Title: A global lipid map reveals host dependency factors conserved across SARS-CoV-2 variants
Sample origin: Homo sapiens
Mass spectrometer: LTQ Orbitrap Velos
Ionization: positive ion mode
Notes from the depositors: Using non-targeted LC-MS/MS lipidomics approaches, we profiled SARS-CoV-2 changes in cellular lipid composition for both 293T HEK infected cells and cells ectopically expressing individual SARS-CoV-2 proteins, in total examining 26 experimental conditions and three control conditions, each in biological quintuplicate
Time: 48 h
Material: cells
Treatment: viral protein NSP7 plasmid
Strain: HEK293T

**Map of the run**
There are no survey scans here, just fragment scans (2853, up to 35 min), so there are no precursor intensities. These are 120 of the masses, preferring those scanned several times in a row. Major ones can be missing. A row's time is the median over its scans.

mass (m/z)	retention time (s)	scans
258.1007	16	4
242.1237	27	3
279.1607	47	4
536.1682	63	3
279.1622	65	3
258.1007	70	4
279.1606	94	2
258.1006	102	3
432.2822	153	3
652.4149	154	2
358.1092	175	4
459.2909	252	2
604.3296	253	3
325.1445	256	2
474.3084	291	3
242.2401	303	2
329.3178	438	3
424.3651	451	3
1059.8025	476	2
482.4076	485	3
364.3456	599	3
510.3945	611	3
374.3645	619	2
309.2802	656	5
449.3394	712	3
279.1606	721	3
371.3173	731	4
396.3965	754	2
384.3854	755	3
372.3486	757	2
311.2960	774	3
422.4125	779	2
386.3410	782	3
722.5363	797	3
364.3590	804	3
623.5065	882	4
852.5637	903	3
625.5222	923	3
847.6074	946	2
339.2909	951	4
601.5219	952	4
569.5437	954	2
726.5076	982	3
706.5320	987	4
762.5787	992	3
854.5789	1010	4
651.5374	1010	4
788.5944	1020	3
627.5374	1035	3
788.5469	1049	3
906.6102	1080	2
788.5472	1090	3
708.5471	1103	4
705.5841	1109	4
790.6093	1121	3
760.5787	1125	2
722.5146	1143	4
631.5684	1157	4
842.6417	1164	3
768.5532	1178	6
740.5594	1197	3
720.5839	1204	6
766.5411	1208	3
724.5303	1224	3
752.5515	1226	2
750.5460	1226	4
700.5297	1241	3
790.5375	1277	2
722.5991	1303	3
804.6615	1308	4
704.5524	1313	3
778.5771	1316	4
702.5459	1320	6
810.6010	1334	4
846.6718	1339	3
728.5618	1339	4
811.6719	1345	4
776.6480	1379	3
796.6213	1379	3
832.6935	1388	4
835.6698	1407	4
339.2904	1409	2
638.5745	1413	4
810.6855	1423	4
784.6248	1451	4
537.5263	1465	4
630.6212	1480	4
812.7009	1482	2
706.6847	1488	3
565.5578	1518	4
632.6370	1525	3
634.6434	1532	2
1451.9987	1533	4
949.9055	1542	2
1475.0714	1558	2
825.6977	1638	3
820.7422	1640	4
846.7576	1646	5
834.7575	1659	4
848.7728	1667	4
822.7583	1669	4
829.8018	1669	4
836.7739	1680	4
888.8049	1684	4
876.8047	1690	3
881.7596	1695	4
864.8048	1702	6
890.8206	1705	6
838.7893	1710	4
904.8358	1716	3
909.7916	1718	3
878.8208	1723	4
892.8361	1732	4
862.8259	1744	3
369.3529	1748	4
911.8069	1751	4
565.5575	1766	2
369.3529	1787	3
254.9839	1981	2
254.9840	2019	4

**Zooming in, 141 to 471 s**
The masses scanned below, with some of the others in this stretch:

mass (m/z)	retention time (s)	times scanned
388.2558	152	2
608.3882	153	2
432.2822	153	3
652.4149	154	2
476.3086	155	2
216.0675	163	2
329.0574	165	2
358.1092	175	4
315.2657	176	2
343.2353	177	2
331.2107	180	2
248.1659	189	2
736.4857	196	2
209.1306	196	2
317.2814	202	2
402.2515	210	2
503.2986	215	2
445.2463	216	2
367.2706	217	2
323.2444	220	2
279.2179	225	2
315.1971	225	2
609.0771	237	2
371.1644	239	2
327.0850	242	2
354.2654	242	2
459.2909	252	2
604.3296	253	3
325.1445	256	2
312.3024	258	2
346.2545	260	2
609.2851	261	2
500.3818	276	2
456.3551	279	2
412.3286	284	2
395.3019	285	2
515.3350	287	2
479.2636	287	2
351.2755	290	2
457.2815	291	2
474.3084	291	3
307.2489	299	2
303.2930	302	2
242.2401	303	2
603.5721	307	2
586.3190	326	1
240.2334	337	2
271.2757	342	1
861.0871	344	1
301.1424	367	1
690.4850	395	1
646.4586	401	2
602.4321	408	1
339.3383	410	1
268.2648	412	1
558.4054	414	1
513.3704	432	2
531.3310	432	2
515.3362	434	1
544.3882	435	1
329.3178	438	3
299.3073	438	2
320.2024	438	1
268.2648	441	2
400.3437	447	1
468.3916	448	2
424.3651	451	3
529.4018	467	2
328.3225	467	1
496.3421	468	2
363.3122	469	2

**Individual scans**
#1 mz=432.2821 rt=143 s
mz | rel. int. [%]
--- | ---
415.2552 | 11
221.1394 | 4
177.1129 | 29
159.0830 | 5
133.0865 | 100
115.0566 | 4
[M+NH4]+ of C18H38O10: Nonaethylene glycol, OCCOCCOCCOCCOCCOCCOCCOCCOCCO. (p = 0.92). Class: Organooxygen compounds.
Chance of each structure for C18H38O10 [M+NH4]+: Nonaethylene glycol, OCCOCCOCCOCCOCCOCCOCCOCCOCCO 92% | other 8%

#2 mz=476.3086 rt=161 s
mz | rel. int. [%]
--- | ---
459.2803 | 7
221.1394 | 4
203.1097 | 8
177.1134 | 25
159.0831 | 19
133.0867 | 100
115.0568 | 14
[M+NH4]+ of C20H42O11: decaethylene glycol, OCCOCCOCCOCCOCCOCCOCCOCCOCCOCCO. (p = 0.91). Class: Organooxygen compounds.
Chance of each structure for C20H42O11 [M+NH4]+: decaethylene glycol, OCCOCCOCCOCCOCCOCCOCCOCCOCCOCCO 91% | other 9%

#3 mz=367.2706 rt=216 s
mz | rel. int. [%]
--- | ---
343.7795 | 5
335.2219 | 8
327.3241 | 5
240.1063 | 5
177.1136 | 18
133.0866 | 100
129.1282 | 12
Ion C18H39O7+, likely [M+H]+ of C18H38O7; structure open. (p = 0.97). Class: Organooxygen compounds.
Chance of each structure for C18H38O7 [M+H]+: CCCCCCOCCOCCOCCOCCOCCOCCO 34% | CCC(C)CCOCCOCCOCCOCCOCCOCCO 7% | other 59%

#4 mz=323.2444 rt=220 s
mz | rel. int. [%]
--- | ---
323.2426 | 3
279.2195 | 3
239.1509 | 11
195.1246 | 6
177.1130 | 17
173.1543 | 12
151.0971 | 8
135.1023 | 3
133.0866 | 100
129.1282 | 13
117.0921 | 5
Ion C16H35O6+, likely [M+H]+ of C16H34O6; structure open. (p = 0.98) Class: Organooxygen compounds.

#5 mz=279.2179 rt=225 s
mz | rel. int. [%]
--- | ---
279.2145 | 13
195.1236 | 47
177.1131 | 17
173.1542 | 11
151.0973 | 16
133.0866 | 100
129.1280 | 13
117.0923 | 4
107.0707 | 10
Ion C14H31O5+, likely [M+H]+ of C14H30O5; structure open. (p = 0.97). Class: Organooxygen compounds.
Chance of each structure for C14H30O5 [M+H]+: 2-[2-[2-(2-hexoxyethoxy)ethoxy]ethoxy]ethanol, CCCCCCOCCOCCOCCOCCO (in silico) 13% | 2-[2-[2-[2-(3-methylpentoxy)ethoxy]ethoxy]ethoxy]ethanol, CCC(C)CCOCCOCCOCCOCCO 6% | 2-[2-[2-[2-(4-methylpentoxy)ethoxy]ethoxy]ethoxy]ethanol, CC(C)CCCOCCOCCOCCOCCO 3% | other 78%

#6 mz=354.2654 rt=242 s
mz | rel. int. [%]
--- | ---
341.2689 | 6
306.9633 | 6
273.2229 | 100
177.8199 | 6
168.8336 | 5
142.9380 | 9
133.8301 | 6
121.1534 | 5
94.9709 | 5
Ion formula C20H36NO4+; adduct and structure open. (p = 0.93)

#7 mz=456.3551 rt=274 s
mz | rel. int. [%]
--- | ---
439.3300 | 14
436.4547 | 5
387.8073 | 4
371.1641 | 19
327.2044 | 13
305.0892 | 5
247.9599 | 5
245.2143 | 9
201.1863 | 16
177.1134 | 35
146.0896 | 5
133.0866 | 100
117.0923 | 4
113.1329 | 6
Ion C22H50NO8+, likely [M+NH4]+ of C22H46O8; structure open. (p = 0.97) Class: Organooxygen compounds.

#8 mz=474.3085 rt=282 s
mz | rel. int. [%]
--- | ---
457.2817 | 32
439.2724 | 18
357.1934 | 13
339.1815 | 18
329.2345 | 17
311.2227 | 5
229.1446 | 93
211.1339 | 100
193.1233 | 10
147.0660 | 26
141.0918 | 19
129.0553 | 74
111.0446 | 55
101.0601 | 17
Ion formula C24H44NO8+; adduct and structure open. (p = 0.97)

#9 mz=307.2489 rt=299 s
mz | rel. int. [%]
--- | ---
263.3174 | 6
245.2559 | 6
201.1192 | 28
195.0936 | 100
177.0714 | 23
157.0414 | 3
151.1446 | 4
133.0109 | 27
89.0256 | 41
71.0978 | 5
Ion formula C16H35O5+; adduct and structure open. A better scan would help confirm this. Much of the strong signal is not assigned to this ion.

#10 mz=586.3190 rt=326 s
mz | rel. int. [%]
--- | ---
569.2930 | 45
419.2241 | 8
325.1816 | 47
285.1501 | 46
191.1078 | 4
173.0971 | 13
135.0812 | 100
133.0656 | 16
Neutral losses: NH3 to 569.2930. Tentatively CC(C)(c1ccc(O)cc1)c1ccc(OCC(O)COc2ccc(C(C)(C)c3ccc(OCC4CO4)cc3)cc2)cc1 or a related isomer (C36H40O6, [M+NH4]+). (p = 0.50). Class: Benzene and substituted derivatives.
Chance of each structure for C36H40O6 [M+NH4]+: CC(C)(c1ccc(O)cc1)c1ccc(OCC(O)COc2ccc(C(C)(C)c3ccc(OCC4CO4)cc3)cc2)cc1 39% | CC1(C)c2ccc(cc2)OCC(O)COc2ccc(cc2)C(C)(C)c2ccc(cc2)OCC(O)COc2ccc1cc2 32% | other 29%

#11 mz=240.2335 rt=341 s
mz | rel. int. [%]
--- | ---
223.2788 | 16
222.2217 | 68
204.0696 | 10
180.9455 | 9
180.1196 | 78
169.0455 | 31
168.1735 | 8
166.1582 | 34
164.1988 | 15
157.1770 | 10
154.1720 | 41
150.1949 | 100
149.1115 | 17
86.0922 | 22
Ion formula probably C15H30NO+. A better scan would help confirm this. Much of the strong signal is not assigned to this ion.

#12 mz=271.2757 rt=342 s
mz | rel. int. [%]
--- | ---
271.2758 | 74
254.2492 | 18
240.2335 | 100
Neutral losses: NH3 to 254.2492, CH5N to 240.2335. Tentatively N-[3-(methylamino)propyl]dodecanamide, CCCCCCCCCCCC(=O)NCCCNC or a related isomer (C16H34N2O, [M+H]+). (p = 0.67)

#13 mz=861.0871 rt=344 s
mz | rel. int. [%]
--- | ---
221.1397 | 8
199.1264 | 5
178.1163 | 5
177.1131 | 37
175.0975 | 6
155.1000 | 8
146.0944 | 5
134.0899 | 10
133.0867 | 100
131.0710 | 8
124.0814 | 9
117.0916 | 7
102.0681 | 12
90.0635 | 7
Small ions: 133.0867 C6H13O3+, 131.0710 C6H11O3+, 117.0916 C6H13O2+. Often a marker: 133.0867 (polyethylene glycol unit); isomers are possible. Formula: undetermined. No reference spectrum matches.

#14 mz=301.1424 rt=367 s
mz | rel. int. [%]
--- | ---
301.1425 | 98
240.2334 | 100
Ion formula probably C16H22NaO4+.

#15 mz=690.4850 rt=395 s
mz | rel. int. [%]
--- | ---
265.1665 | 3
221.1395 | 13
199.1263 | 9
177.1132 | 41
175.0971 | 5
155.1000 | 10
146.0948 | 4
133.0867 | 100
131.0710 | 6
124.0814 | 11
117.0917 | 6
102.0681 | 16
Small ions: 133.0867 C6H13O3+, 131.0710 C6H11O3+, 117.0917 C6H13O2+. Often a marker: 133.0867 (polyethylene glycol unit); isomers are possible. Formula: undetermined. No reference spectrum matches.

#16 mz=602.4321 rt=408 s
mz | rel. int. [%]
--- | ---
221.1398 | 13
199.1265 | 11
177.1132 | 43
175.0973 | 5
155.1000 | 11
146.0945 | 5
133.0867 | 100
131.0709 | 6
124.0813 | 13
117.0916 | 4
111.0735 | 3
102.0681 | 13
Small ions: 133.0867 C6H13O3+, 131.0709 C6H11O3+. Often a marker: 133.0867 (polyethylene glycol unit); isomers are possible. Formula: undetermined. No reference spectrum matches.

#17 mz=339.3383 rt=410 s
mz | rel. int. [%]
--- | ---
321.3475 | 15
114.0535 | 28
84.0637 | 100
Ion formula C21H43N2O+; adduct and structure open. A better scan would help confirm this. Much of the strong signal is not assigned to this ion.

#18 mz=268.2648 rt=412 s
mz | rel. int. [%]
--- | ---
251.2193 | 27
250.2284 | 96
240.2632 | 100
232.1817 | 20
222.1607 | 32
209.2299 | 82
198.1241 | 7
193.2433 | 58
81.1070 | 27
Ion formula probably C17H34NO+. A better scan would help confirm this. Much of the strong signal is not assigned to this ion.

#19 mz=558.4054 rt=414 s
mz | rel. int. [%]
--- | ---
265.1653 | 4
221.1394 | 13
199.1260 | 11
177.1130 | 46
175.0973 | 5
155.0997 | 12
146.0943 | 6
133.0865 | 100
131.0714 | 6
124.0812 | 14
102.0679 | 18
Small ions: 133.0865 C6H13O3+, 131.0714 C6H11O3+. Often a marker: 133.0865 (polyethylene glycol unit); isomers are possible. Formula: undetermined. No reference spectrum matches.

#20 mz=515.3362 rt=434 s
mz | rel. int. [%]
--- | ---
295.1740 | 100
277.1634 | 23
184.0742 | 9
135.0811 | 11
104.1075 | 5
Small ions: 135.0811 C9H11O+, 104.1075 C5H14NO+. Formula: undetermined. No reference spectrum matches.

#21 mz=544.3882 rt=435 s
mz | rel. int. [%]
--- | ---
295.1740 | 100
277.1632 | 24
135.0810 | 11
Small ions: 135.0810 C9H11O+. Ranked ion formulas (unconfirmed): C30H58NO3S2+ 0.10. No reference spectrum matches.

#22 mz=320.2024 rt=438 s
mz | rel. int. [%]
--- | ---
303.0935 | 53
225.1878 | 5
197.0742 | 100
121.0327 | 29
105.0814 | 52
Ion formula probably C22H26NO+. A better scan would help confirm this. Much of the strong signal is not assigned to this ion.

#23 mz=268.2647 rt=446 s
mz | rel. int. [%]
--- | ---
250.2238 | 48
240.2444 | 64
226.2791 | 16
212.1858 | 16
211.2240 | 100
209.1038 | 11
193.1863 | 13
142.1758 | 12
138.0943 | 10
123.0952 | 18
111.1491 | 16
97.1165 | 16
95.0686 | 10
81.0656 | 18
Ion formula probably C17H34NO+. A better scan would help confirm this. Much of the strong signal is not assigned to this ion.

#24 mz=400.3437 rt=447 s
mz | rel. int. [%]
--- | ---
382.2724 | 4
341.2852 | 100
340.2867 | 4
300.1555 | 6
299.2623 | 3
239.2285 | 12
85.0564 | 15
Ion formula C23H46NO4+; adduct and structure open. Much of the strong signal is not assigned to this ion.

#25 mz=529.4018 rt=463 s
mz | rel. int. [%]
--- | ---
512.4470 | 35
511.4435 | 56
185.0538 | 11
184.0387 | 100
Ion formula probably C32H53N2O4+. A better scan would help confirm this. Much of the strong signal is not assigned to this ion.

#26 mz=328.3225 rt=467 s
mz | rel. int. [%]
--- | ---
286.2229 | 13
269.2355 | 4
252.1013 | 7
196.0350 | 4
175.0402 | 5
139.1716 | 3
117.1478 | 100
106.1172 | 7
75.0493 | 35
Ion formula C20H42NO2+; adduct and structure open. Much of the strong signal is not assigned to this ion.

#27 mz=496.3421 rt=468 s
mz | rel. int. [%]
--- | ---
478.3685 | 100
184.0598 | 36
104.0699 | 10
Ion formula probably C24H51NO7P+. A better scan would help confirm this. Much of the strong signal is not assigned to this ion.

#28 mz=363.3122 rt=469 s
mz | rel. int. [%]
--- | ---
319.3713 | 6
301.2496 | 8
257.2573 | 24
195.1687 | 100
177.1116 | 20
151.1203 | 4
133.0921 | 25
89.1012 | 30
Ion formula C20H43O5+; adduct and structure open. A better scan would help confirm this. Much of the strong signal is not assigned to this ion.

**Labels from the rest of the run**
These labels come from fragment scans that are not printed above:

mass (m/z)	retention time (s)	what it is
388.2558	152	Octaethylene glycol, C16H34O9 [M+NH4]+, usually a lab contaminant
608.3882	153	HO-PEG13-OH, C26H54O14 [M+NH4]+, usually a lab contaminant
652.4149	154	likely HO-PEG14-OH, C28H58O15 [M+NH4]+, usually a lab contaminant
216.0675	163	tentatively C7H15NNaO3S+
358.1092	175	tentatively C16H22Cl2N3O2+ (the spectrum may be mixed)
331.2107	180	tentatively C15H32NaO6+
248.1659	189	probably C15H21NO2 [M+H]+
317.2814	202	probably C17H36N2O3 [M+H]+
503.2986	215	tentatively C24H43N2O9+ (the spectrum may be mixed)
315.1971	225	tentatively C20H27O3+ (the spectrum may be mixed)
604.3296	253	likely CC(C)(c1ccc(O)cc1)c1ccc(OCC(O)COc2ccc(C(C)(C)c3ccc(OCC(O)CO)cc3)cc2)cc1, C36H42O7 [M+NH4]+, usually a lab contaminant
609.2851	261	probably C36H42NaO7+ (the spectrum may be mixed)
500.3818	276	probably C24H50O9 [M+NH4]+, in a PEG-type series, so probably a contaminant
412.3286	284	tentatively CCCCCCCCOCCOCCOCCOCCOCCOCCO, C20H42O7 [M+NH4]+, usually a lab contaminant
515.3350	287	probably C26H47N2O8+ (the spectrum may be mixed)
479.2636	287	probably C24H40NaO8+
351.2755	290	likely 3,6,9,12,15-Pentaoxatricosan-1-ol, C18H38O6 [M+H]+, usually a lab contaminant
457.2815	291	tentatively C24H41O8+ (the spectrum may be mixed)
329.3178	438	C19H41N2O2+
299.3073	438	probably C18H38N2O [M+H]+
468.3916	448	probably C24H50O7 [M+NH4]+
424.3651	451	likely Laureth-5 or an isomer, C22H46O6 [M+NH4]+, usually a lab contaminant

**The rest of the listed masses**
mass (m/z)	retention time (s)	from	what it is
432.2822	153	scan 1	Nonaethylene glycol, C18H38O10 [M+NH4]+, usually a lab contaminant
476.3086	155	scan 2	decaethylene glycol, C20H42O11 [M+NH4]+, usually a lab contaminant
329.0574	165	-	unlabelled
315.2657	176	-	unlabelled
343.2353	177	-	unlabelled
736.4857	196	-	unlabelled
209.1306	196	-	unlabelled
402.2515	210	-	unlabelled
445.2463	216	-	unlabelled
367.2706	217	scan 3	probably C18H38O7 [M+H]+
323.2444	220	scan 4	probably C16H34O6 [M+H]+
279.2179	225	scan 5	probably C14H30O5 [M+H]+
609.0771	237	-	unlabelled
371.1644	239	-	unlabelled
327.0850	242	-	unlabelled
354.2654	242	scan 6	C20H36NO4+
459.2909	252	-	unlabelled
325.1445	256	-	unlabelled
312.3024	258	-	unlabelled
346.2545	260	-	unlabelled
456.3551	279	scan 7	probably C22H46O8 [M+NH4]+, in a PEG-type series, so probably a contaminant
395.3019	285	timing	probably [M+H]+ of the molecule that gives 412.3286 (tentatively CCCCCCCCOCCOCCOCCOCCOCCOCCO), usually a lab contaminant
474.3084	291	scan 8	C24H44NO8+
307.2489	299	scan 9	probably C16H35O5+ (the spectrum may be mixed)
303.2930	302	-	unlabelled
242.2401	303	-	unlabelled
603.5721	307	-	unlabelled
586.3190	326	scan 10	tentatively CC(C)(c1ccc(O)cc1)c1ccc(OCC(O)COc2ccc(C(C)(C)c3ccc(OCC4CO4)cc3)cc2)cc1 or an isomer, C36H40O6 [M+NH4]+, usually a lab contaminant
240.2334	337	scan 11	tentatively C15H30NO+ (the spectrum may be mixed)
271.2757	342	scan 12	tentatively N-[3-(methylamino)propyl]dodecanamide or an isomer, C16H34N2O [M+H]+, usually a lab contaminant
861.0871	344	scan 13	unlabelled
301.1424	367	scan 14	tentatively C16H22NaO4+
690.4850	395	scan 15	unlabelled
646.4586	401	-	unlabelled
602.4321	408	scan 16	unlabelled
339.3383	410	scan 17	probably C21H43N2O+ (the spectrum may be mixed)
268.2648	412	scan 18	tentatively C17H34NO+ (the spectrum may be mixed)
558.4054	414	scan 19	unlabelled
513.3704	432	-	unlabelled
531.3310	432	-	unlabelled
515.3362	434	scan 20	unlabelled
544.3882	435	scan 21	unlabelled
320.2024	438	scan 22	tentatively C22H26NO+ (the spectrum may be mixed)
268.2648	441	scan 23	tentatively C17H34NO+ (the spectrum may be mixed)
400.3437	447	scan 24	probably C23H46NO4+ (the spectrum may be mixed)
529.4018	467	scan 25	tentatively C32H53N2O4+ (the spectrum may be mixed)
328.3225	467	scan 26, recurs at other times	probably C20H42NO2+ (the spectrum may be mixed) (perhaps background, or a peak's tail)
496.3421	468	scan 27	tentatively C24H51NO7P+ (the spectrum may be mixed)
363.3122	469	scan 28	probably C20H43O5+ (the spectrum may be mixed)

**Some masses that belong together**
- At 284 s, 2 masses probably come from one molecule, tentatively CCCCCCCCOCCOCCOCCOCCOCCOCCO (C20H42O7), usually a lab contaminant: 412.3286 [M+NH4]+ and 395.3019 [M+H]+.